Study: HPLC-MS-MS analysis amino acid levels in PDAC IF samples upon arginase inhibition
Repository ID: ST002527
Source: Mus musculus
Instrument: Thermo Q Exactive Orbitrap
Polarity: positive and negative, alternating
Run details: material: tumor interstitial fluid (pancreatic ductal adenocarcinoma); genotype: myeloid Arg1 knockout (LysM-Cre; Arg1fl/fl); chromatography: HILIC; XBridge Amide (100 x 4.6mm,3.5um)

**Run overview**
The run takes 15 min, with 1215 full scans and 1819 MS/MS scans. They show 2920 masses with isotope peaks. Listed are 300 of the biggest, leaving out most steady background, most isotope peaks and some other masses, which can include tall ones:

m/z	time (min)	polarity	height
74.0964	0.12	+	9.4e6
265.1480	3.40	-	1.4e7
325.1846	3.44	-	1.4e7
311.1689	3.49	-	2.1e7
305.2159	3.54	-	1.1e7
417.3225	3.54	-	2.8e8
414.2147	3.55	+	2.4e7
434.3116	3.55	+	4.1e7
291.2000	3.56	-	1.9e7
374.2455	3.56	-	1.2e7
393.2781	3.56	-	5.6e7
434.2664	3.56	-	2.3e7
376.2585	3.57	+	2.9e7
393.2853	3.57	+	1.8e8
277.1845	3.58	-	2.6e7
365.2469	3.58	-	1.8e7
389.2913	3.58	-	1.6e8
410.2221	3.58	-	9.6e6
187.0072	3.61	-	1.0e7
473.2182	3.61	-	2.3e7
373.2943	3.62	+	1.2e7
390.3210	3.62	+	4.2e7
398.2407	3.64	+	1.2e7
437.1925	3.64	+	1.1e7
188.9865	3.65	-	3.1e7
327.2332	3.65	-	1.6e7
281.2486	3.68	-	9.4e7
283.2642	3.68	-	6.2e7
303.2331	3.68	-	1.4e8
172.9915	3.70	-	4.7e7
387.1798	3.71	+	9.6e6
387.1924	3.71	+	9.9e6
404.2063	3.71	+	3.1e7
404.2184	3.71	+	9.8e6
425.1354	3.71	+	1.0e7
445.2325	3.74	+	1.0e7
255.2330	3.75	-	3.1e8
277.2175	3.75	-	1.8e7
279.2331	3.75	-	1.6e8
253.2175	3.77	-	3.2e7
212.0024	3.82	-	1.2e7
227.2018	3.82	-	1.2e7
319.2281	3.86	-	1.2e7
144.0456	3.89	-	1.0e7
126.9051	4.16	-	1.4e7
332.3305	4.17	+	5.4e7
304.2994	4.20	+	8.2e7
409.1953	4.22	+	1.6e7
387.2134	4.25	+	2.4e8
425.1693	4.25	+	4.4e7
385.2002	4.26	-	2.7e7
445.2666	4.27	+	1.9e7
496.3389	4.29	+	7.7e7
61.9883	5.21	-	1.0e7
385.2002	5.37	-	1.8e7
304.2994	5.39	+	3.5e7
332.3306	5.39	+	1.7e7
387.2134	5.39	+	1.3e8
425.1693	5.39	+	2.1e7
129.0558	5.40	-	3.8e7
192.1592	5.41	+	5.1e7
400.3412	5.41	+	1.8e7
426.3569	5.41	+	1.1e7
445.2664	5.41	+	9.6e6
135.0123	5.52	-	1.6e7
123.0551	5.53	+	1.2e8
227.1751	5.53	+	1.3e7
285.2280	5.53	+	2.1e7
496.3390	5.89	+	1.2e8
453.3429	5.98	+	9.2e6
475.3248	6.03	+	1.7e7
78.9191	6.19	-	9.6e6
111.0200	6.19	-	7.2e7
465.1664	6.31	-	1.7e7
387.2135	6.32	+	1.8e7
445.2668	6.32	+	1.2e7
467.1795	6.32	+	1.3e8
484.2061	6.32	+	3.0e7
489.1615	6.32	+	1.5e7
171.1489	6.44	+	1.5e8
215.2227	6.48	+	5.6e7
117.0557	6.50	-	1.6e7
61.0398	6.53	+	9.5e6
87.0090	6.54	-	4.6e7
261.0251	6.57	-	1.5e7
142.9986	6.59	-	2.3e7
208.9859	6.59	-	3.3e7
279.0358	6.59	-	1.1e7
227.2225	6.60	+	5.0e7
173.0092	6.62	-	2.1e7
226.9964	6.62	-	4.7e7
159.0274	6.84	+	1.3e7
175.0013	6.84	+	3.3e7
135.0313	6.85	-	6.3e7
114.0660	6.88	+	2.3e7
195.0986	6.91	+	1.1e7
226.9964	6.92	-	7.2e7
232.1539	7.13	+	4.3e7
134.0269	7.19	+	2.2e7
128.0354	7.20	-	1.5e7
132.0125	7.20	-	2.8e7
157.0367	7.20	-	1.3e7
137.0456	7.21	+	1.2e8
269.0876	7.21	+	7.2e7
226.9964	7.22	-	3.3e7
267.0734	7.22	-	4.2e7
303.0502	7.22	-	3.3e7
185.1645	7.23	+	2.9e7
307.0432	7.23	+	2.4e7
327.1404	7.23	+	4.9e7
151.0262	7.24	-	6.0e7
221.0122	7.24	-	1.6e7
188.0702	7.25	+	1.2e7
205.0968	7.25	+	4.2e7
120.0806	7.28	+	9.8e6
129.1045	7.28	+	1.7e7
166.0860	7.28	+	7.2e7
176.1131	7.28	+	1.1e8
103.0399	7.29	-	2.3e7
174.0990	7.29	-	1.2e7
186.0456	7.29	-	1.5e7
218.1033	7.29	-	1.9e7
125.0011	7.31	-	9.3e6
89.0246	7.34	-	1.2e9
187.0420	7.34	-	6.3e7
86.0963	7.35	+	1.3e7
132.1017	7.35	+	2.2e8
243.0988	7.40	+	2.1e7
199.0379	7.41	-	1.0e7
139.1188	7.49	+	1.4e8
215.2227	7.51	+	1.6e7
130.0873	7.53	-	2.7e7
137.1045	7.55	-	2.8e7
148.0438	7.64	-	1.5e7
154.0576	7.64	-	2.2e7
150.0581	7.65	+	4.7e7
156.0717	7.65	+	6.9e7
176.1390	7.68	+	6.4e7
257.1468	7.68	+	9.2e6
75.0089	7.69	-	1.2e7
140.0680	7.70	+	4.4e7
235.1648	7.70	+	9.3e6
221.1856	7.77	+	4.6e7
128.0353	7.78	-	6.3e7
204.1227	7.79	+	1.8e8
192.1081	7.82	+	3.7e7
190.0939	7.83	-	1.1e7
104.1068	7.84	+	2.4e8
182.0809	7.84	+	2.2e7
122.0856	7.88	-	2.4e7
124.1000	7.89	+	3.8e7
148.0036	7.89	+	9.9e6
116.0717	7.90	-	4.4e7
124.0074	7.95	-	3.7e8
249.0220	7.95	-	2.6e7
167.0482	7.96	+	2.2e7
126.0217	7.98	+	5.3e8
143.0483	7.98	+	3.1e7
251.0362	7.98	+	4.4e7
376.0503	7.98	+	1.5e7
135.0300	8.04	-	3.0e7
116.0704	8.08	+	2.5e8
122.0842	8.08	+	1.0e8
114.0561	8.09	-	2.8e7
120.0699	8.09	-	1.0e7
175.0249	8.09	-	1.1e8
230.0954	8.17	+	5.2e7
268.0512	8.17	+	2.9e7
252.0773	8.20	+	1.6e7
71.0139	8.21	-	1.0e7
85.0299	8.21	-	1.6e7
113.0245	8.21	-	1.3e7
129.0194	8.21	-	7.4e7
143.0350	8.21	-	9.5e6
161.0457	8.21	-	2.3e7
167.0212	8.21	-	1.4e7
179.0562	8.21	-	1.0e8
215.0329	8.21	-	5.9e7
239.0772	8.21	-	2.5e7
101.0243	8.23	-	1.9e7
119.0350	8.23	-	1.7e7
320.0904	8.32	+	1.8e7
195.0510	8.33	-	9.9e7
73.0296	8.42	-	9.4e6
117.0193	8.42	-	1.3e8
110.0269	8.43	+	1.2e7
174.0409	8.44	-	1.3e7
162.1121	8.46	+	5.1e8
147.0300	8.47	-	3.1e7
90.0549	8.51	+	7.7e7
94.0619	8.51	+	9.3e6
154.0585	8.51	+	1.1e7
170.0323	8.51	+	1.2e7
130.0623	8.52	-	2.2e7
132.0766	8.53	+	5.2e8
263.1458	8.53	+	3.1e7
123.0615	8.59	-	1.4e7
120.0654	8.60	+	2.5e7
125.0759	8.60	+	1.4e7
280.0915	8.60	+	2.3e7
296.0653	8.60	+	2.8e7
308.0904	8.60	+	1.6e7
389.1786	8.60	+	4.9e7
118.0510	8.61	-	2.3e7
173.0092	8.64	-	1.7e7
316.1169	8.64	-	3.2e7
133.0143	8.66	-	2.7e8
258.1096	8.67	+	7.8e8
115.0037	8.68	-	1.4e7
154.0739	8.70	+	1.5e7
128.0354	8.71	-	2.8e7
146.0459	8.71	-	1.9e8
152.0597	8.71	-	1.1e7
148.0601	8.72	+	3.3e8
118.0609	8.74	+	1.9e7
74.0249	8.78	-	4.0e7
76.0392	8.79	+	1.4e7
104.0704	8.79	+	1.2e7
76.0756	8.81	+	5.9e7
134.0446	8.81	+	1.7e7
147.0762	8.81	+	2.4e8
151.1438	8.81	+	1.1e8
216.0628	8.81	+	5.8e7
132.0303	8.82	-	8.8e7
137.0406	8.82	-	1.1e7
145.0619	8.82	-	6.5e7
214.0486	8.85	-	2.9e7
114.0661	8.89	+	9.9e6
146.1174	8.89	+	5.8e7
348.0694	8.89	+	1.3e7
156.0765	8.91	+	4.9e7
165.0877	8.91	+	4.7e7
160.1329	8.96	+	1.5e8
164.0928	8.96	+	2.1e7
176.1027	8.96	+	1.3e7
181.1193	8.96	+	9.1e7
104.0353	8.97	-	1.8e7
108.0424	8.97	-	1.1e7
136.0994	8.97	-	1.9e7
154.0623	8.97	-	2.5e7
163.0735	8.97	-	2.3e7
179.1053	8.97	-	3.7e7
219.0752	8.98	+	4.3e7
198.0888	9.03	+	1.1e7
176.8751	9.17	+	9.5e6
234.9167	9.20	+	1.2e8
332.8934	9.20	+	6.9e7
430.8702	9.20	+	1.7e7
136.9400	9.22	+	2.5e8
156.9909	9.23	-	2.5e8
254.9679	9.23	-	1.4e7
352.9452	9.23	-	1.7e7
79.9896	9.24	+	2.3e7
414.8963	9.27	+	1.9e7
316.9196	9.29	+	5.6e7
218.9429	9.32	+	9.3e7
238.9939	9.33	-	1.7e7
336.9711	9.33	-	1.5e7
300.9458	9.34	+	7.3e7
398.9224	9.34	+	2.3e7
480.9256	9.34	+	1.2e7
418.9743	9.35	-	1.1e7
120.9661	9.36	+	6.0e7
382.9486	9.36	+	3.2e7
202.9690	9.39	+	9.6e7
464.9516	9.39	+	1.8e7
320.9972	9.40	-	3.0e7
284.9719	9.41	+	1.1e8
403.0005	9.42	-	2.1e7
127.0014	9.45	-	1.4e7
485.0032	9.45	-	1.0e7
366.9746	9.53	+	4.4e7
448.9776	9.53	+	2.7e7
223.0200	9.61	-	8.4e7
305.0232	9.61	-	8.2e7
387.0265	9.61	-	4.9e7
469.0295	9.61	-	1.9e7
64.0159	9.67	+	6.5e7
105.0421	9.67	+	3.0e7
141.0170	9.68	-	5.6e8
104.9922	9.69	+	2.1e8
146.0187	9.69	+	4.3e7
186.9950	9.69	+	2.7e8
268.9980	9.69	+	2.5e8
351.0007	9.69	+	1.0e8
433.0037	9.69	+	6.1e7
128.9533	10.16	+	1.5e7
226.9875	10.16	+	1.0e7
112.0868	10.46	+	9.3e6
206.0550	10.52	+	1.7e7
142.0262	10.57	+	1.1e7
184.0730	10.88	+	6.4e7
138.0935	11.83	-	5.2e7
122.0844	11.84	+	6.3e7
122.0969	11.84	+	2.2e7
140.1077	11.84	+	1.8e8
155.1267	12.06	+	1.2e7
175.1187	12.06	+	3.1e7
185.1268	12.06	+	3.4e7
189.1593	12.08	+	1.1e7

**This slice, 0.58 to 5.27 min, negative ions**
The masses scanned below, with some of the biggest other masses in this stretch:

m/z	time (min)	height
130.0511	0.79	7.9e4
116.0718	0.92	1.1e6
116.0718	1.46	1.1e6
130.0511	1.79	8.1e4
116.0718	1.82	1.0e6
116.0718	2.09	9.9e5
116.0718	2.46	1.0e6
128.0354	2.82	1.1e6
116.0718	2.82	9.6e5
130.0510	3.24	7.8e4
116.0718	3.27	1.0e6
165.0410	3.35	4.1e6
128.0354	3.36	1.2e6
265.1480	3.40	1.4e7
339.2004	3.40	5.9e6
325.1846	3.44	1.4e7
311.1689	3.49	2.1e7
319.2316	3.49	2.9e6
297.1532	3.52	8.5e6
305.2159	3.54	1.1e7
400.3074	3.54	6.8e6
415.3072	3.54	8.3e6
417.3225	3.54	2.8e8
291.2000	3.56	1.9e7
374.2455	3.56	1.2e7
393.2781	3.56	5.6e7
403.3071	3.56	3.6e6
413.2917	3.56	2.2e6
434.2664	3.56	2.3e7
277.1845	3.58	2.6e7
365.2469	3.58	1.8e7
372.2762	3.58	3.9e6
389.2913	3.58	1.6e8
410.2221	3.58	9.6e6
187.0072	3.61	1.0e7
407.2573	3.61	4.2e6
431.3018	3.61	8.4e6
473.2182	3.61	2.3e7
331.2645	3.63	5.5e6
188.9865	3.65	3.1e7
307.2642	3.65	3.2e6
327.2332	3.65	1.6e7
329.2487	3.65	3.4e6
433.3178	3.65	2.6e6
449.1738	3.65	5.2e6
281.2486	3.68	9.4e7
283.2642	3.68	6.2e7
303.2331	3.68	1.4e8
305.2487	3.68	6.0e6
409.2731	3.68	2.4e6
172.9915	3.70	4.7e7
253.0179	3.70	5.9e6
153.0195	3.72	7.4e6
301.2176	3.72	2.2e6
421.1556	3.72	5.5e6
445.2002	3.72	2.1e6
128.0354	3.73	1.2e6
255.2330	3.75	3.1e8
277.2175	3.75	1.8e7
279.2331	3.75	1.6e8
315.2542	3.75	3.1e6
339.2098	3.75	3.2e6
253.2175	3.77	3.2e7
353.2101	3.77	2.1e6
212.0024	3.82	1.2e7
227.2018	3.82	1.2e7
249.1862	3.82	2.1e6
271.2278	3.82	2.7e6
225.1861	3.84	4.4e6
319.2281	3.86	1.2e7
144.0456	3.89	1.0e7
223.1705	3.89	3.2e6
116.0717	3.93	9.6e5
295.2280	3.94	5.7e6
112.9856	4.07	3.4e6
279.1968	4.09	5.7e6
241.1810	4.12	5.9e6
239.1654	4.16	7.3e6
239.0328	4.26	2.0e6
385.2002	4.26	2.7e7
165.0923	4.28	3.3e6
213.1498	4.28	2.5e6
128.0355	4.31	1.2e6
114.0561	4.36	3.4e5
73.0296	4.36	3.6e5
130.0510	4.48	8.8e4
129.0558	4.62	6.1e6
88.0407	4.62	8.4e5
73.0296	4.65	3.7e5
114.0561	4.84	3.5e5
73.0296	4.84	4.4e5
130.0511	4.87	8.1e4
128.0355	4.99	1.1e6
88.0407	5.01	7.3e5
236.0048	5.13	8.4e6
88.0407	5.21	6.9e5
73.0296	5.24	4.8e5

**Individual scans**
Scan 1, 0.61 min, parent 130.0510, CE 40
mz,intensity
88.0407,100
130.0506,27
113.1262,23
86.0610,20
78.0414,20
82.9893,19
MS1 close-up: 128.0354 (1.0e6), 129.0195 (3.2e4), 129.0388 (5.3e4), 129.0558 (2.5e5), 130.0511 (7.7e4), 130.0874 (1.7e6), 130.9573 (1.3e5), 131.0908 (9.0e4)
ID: Composition C5H8NO3-; not identified further. Estimated probability 0.96.
Annotated peaks:
- m/z 86.0610 C4H8NO-
- m/z 88.0407 C3H6NO2-
- m/z 130.0506 precursor

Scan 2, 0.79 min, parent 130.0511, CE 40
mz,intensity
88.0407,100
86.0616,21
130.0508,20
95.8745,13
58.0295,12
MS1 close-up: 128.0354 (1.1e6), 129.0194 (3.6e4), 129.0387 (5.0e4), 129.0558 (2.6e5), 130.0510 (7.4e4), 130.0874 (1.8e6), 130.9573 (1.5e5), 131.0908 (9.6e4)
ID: Composition C5H8NO3-; not identified further. Estimated probability 1.00. Class: Carboxylic acids and derivatives.
Annotated peaks:
- m/z 58.0295 C2H4NO-
- m/z 86.0616 C4H8NO-
- m/z 88.0407 C3H6NO2-
- m/z 130.0508 precursor

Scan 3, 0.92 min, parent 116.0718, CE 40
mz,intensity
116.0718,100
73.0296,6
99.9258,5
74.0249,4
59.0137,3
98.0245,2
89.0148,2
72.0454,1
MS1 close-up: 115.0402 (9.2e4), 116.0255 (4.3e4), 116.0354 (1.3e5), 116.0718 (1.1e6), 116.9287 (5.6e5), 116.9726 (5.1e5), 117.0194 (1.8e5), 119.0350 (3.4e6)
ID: Composition C5H10NO2-; not identified further. Estimated probability 1.00. Class: Carboxylic acids and derivatives.
Annotated peaks:
- m/z 59.0137 C2H3O2-
- m/z 72.0454 C3H6NO-
- m/z 73.0296 C3H5O2-
- m/z 74.0249 C2H4NO2-
- m/z 116.0718 precursor

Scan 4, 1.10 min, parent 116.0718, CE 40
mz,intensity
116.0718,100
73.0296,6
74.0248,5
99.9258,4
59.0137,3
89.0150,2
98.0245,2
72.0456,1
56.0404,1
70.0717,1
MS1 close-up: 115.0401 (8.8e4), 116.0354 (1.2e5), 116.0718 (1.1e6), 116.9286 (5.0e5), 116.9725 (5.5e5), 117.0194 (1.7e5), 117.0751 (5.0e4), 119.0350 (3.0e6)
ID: Composition C5H10NO2-; not identified further. Estimated probability 1.00. Class: Carboxylic acids and derivatives.
Annotated peaks:
- m/z 59.0137 C2H3O2-
- m/z 72.0456 C3H6NO-
- m/z 73.0296 C3H5O2-
- m/z 74.0248 C2H4NO2-
- m/z 116.0718 precursor

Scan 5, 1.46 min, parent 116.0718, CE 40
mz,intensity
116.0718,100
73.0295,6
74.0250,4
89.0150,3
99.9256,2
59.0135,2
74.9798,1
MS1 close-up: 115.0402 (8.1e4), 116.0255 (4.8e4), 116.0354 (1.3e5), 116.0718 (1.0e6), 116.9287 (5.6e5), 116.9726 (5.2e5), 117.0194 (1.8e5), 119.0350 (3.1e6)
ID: Composition C5H10NO2-; not identified further. Estimated probability 1.00.
Annotated peaks:
- m/z 59.0135 C2H3O2-
- m/z 73.0295 C3H5O2-
- m/z 74.0250 C2H4NO2-
- m/z 116.0718 precursor

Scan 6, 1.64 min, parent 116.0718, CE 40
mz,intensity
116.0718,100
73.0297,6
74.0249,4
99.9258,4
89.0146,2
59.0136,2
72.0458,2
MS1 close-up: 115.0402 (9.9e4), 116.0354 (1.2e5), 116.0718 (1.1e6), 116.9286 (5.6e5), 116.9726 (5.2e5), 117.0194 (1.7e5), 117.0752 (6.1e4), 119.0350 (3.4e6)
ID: Composition C5H10NO2-; not identified further. Estimated probability 1.00.
Annotated peaks:
- m/z 59.0136 C2H3O2-
- m/z 72.0458 C3H6NO-
- m/z 73.0297 C3H5O2-
- m/z 74.0249 C2H4NO2-
- m/z 116.0718 precursor

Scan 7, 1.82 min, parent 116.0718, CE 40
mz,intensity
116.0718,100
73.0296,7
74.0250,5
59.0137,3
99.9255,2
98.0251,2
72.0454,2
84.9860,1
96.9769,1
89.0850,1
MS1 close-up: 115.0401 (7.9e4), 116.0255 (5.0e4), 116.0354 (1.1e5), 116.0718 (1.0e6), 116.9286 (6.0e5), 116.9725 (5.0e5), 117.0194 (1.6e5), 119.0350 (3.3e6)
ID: Composition C5H10NO2-; not identified further. Estimated probability 1.00.
Annotated peaks:
- m/z 59.0137 C2H3O2-
- m/z 72.0454 C3H6NO-
- m/z 73.0296 C3H5O2-
- m/z 74.0250 C2H4NO2-
- m/z 116.0718 precursor

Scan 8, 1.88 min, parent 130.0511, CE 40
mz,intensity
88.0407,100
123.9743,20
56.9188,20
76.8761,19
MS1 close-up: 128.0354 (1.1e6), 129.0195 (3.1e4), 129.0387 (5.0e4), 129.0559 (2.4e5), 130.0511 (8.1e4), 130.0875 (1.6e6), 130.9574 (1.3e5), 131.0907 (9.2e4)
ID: Composition C5H8NO3-; not identified further. Estimated probability 0.94.
Annotated peaks:
- m/z 88.0407 C3H6NO2-

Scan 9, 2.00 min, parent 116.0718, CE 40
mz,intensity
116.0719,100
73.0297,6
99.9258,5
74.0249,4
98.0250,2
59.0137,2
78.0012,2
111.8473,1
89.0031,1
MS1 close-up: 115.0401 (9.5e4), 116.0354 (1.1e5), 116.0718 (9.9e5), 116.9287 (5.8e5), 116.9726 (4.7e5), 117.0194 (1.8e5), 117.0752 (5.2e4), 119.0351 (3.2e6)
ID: Composition C5H10NO2-; not identified further. Estimated probability 1.00. Class: Carboxylic acids and derivatives.
Annotated peaks:
- m/z 59.0137 C2H3O2-
- m/z 73.0297 C3H5O2-
- m/z 74.0249 C2H4NO2-
- m/z 116.0719 precursor

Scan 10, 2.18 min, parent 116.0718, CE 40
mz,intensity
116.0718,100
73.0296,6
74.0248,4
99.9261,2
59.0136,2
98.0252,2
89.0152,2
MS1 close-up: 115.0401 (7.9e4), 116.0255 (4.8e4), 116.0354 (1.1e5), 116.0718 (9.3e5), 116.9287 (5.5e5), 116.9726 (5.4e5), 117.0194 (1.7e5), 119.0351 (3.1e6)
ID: Composition C5H10NO2-; not identified further. Estimated probability 1.00. Class: Carboxylic acids and derivatives.
Annotated peaks:
- m/z 59.0136 C2H3O2-
- m/z 73.0296 C3H5O2-
- m/z 74.0248 C2H4NO2-
- m/z 116.0718 precursor

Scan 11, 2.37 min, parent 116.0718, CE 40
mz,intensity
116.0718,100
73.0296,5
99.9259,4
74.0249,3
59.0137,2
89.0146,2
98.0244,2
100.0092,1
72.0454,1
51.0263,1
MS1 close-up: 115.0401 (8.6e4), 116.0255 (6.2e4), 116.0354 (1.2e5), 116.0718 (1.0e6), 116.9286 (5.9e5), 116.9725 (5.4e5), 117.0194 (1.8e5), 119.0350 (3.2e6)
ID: Composition C5H10NO2-; not identified further. Estimated probability 1.00.
Annotated peaks:
- m/z 59.0137 C2H3O2-
- m/z 72.0454 C3H6NO-
- m/z 73.0296 C3H5O2-
- m/z 74.0249 C2H4NO2-
- m/z 116.0718 precursor

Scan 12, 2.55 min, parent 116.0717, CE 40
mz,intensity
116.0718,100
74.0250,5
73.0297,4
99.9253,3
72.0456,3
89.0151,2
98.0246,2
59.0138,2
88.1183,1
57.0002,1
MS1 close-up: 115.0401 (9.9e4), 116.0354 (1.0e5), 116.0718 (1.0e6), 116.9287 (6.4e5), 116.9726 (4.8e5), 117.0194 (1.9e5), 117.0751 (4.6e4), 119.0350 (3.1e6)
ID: Composition C5H10NO2-; not identified further. Estimated probability 1.00. Class: Carboxylic acids and derivatives.
Annotated peaks:
- m/z 59.0138 C2H3O2-
- m/z 72.0456 C3H6NO-
- m/z 73.0297 C3H5O2-
- m/z 74.0250 C2H4NO2-
- m/z 116.0718 precursor

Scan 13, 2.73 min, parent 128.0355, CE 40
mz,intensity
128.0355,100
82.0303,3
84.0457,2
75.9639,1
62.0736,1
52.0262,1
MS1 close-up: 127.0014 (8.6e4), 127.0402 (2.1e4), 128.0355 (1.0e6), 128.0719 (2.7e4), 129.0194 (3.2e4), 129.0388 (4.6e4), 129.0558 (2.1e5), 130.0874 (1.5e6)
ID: Composition C5H6NO3-; not identified further. Estimated probability 1.00.
Annotated peaks:
- m/z 82.0303 C4H4NO-
- m/z 84.0457 C4H6NO-
- m/z 128.0355 precursor

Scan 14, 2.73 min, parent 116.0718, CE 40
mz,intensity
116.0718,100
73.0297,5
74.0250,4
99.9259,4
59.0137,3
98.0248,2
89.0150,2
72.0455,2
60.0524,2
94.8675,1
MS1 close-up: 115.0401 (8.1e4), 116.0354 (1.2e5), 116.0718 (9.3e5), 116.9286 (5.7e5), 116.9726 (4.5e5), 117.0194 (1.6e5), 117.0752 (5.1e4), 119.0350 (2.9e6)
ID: Composition C5H10NO2-; not identified further. Estimated probability 1.00. Class: Carboxylic acids and derivatives.
Annotated peaks:
- m/z 59.0137 C2H3O2-
- m/z 72.0455 C3H6NO-
- m/z 73.0297 C3H5O2-
- m/z 74.0250 C2H4NO2-
- m/z 116.0718 precursor

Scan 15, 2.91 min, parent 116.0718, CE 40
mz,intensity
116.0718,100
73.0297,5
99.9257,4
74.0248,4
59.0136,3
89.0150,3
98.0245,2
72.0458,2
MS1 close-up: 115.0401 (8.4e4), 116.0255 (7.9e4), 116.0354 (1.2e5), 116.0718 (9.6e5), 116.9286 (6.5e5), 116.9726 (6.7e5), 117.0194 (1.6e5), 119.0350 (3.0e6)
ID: Composition C5H10NO2-; not identified further. Estimated probability 1.00. Class: Carboxylic acids and derivatives.
Annotated peaks:
- m/z 59.0136 C2H3O2-
- m/z 72.0458 C3H6NO-
- m/z 73.0297 C3H5O2-
- m/z 74.0248 C2H4NO2-
- m/z 116.0718 precursor

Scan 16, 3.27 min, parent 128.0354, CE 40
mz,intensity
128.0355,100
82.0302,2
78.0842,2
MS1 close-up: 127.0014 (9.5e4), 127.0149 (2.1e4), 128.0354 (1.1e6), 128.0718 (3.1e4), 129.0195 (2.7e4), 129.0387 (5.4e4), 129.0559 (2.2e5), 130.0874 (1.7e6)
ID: Composition C5H6NO3-; not identified further. Estimated probability 0.99.
Annotated peaks:
- m/z 82.0302 C4H4NO-
- m/z 128.0355 precursor

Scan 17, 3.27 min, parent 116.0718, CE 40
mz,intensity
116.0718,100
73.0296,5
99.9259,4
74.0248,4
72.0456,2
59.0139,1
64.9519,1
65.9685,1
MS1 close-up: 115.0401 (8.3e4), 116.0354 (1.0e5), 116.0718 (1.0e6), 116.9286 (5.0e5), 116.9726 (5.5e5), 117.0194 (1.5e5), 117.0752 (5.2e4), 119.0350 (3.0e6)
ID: Composition C5H10NO2-; not identified further. Estimated probability 1.00. Class: Carboxylic acids and derivatives.
Annotated peaks:
- m/z 59.0139 C2H3O2-
- m/z 72.0456 C3H6NO-
- m/z 73.0296 C3H5O2-
- m/z 74.0248 C2H4NO2-
- m/z 116.0718 precursor

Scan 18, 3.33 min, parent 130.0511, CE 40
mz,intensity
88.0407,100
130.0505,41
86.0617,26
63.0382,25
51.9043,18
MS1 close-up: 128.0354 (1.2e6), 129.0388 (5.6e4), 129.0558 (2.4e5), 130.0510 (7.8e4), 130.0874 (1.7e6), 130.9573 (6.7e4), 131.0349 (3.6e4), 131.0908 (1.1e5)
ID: Composition C5H8NO3-; not identified further. Estimated probability 0.96.
Annotated peaks:
- m/z 86.0617 C4H8NO-
- m/z 88.0407 C3H6NO2-
- m/z 130.0505 precursor

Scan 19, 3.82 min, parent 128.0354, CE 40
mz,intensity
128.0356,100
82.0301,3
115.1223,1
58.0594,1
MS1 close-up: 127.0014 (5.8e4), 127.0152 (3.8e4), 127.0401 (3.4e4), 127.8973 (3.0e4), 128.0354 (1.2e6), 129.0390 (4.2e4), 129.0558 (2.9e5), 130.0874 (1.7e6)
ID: Composition C5H6NO3-; not identified further. Estimated probability 1.00.
Annotated peaks:
- m/z 82.0301 C4H4NO-
- m/z 128.0356 precursor

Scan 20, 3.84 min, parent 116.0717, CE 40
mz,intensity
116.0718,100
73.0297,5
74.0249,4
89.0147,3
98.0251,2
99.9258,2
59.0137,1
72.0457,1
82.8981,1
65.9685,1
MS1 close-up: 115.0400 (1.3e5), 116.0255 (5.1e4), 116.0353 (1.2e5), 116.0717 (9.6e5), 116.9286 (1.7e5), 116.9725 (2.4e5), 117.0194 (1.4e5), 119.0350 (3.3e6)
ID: Composition C5H10NO2-; not identified further. Estimated probability 1.00. Class: Carboxylic acids and derivatives.
Annotated peaks:
- m/z 59.0137 C2H3O2-
- m/z 72.0457 C3H6NO-
- m/z 73.0297 C3H5O2-
- m/z 74.0249 C2H4NO2-
- m/z 116.0718 precursor

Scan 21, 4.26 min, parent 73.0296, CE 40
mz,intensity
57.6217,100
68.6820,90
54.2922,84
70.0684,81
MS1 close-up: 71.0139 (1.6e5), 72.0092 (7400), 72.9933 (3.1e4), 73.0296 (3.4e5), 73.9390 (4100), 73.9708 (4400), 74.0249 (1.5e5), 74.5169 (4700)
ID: Composition C3H5O2-; not identified further. May be an in-source fragment. Some main peaks are unassigned, so the spectrum may be mixed.

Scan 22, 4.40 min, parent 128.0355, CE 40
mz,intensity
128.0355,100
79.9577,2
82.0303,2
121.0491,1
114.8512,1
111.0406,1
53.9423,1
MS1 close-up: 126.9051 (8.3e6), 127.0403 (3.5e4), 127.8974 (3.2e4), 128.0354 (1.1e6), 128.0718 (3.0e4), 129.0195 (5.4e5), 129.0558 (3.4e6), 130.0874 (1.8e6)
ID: Composition C5H6NO3-; not identified further. This scan alone may not settle the call.

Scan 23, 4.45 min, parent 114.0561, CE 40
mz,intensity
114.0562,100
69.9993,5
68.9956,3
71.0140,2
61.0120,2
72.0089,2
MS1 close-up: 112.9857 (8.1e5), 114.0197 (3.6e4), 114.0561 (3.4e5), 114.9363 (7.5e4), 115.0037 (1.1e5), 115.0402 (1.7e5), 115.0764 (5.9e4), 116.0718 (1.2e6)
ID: Best ion formula, uncertain: C5H8NO2-.

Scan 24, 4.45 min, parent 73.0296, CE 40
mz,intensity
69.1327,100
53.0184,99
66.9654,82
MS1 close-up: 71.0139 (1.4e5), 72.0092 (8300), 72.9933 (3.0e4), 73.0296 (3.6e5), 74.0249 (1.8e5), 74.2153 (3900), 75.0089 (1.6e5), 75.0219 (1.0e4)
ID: Composition C3H5O2-; not identified further. May be an in-source fragment. Some main peaks are unassigned, so the spectrum may be mixed.

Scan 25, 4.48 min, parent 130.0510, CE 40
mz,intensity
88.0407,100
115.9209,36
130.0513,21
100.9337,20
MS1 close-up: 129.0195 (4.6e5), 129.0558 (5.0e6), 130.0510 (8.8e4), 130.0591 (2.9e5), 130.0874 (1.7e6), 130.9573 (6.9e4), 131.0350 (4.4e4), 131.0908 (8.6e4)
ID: Composition C5H8NO3-; not identified further. This scan alone may not settle the call. Estimated probability 0.98. The spectrum may be mixed.
Annotated peaks:
- m/z 88.0407 C3H6NO2-
- m/z 130.0513 precursor

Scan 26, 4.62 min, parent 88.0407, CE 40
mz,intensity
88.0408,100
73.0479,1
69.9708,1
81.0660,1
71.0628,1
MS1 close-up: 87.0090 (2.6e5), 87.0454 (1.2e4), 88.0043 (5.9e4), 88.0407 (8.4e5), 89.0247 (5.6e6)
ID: Best ion formula, uncertain: C3H6NO2-. May be an in-source fragment.

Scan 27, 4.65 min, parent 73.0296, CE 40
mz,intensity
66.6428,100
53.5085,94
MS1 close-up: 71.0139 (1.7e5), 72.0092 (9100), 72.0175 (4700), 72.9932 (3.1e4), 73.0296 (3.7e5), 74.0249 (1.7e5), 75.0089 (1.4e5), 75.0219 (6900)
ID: Best ion formula, uncertain: C3H5O2-. May be an in-source fragment. Some main peaks are unassigned, so the spectrum may be mixed.

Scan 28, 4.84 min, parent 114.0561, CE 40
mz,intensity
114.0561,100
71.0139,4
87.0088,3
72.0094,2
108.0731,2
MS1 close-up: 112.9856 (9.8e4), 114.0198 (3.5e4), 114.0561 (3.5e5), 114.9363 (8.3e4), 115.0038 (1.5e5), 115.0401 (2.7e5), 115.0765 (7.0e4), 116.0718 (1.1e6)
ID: Likely formula C5H9NO2 ([M-H]-, ion C5H8NO2-). Estimated probability 0.82.
Annotated peaks:
- m/z 71.0139 C3H3O2-
- m/z 72.0094 C2H2NO2-
- m/z 114.0561 precursor

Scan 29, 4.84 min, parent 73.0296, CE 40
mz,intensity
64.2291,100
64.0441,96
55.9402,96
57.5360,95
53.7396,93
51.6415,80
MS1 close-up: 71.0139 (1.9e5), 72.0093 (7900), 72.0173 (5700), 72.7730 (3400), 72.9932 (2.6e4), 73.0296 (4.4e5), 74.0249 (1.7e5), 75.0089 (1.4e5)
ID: Composition C3H5O2-; not identified further. May be an in-source fragment. Some main peaks are unassigned, so the spectrum may be mixed.

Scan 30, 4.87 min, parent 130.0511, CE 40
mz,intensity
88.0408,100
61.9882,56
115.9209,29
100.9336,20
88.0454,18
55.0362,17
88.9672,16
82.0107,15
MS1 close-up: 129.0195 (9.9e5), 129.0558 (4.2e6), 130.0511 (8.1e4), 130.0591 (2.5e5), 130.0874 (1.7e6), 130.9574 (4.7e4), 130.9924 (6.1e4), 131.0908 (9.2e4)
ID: Best ion formula, uncertain: C5H8NO3-. Estimated probability 0.86. Class: Carboxylic acids and derivatives. The spectrum may be mixed.
Annotated peaks:
- m/z 88.0408 C3H6NO2-

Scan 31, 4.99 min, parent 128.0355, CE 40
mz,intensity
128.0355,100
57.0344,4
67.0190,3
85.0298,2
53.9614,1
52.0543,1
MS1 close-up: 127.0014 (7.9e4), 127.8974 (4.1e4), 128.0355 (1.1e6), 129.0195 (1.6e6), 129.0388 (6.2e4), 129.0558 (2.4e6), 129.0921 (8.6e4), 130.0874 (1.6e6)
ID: Composition C5H6NO3-; not identified further. Estimated probability 1.00.
Annotated peaks:
- m/z 57.0344 C3H5O-
- m/z 67.0190 C4H3O-
- m/z 85.0298 C4H5O2-
- m/z 128.0355 precursor

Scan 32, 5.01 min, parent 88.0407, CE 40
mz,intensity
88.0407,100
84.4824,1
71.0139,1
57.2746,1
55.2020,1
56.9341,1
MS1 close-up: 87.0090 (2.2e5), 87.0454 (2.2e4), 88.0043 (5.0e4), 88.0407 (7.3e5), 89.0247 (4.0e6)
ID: Best ion formula, uncertain: C3H6NO2-. May be an in-source fragment.

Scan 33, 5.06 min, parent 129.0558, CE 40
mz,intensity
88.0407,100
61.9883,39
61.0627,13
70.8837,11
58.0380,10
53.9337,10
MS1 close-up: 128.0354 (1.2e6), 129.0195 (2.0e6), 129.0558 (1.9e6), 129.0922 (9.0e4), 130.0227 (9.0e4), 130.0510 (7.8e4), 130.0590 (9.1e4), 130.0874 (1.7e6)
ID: Best ion formula, uncertain: C6H9O3-. Some main peaks are unassigned, so the spectrum may be mixed. The spectrum may be mixed.

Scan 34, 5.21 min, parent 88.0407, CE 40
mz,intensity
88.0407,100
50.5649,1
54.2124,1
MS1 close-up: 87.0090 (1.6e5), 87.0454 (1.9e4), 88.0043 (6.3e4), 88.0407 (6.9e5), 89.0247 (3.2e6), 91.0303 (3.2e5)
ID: Composition C3H6NO2-; not identified further. May be an in-source fragment.

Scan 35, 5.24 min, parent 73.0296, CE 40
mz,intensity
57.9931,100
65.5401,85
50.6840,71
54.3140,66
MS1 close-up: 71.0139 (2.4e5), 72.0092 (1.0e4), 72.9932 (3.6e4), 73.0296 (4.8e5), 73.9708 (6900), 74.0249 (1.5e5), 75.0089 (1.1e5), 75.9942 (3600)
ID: Composition C3H5O2-; not identified further. May be an in-source fragment. Some main peaks are unassigned, so the spectrum may be mixed.

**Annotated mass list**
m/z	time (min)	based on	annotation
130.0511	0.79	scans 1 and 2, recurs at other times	C5H8NO3- (perhaps background, or a peak's tail)
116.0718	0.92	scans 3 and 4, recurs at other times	C5H10NO2- (perhaps background, or a peak's tail)
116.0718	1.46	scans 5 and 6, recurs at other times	C5H10NO2- (perhaps background, or a peak's tail)
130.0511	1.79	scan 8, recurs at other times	C5H8NO3- (perhaps background, or a peak's tail)
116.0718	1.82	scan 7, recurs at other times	C5H10NO2- (perhaps background, or a peak's tail)
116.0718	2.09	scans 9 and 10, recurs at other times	C5H10NO2- (perhaps background, or a peak's tail)
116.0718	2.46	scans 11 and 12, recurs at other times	C5H10NO2- (perhaps background, or a peak's tail)
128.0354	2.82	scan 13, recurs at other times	C5H6NO3- (perhaps background, or a peak's tail)
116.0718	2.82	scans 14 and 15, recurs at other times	C5H10NO2- (perhaps background, or a peak's tail)
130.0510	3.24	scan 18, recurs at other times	C5H8NO3- (perhaps background, or a peak's tail)
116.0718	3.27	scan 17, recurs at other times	C5H10NO2- (perhaps background, or a peak's tail)
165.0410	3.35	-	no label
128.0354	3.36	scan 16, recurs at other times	C5H6NO3- (perhaps background, or a peak's tail)
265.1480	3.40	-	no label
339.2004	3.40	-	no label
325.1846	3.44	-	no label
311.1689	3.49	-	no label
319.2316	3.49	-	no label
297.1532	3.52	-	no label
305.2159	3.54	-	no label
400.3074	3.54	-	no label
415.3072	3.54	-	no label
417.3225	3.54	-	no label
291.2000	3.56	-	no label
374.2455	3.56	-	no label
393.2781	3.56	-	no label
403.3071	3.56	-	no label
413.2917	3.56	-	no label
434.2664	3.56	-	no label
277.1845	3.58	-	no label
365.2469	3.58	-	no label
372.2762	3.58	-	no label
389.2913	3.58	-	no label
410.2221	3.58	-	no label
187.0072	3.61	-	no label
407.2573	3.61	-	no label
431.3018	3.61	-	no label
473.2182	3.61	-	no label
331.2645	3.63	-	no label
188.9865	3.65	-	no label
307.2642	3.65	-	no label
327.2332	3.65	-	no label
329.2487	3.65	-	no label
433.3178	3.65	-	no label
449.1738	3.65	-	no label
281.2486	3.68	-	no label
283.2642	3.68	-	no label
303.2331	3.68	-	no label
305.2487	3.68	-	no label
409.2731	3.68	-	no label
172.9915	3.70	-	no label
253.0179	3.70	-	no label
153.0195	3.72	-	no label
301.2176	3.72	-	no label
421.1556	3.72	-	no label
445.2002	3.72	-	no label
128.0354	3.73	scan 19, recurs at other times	C5H6NO3- (perhaps background, or a peak's tail)
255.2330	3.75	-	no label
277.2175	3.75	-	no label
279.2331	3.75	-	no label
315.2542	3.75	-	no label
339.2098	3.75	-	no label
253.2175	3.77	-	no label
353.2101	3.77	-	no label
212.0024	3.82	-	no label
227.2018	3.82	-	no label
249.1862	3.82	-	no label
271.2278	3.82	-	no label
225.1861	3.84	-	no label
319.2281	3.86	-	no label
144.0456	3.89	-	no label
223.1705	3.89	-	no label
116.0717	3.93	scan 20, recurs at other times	C5H10NO2- (perhaps background, or a peak's tail)
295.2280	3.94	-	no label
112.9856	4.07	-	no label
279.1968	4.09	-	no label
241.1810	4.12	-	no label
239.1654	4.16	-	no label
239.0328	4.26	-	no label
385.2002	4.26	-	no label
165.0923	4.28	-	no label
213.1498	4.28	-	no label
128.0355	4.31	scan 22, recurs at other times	probably C5H6NO3- (perhaps background, or a peak's tail)
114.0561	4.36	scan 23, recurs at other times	tentatively C5H8NO2- (perhaps background, or a peak's tail)
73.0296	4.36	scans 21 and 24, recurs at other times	probably C3H5O2- (the spectrum may be mixed) (perhaps background, or a peak's tail)
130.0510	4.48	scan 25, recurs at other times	probably C5H8NO3- (the spectrum may be mixed) (perhaps background, or a peak's tail)
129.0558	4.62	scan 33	tentatively C6H9O3- (the spectrum may be mixed)
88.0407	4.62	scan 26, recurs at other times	tentatively C3H6NO2- (perhaps background, or a peak's tail)
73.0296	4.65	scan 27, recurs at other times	tentatively C3H5O2- (the spectrum may be mixed) (perhaps background, or a peak's tail)
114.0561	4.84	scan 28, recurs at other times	probably C5H9NO2 [M-H]- (perhaps background, or a peak's tail)
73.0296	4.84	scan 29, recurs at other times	probably C3H5O2- (the spectrum may be mixed) (perhaps background, or a peak's tail)
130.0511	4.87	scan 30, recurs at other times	tentatively C5H8NO3- (the spectrum may be mixed) (perhaps background, or a peak's tail)
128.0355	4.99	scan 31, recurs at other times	C5H6NO3- (perhaps background, or a peak's tail)
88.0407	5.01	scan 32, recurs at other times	tentatively C3H6NO2- (perhaps background, or a peak's tail)
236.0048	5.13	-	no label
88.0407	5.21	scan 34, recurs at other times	probably C3H6NO2- (perhaps background, or a peak's tail)
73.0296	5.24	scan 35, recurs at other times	probably C3H5O2- (the spectrum may be mixed) (perhaps background, or a peak's tail)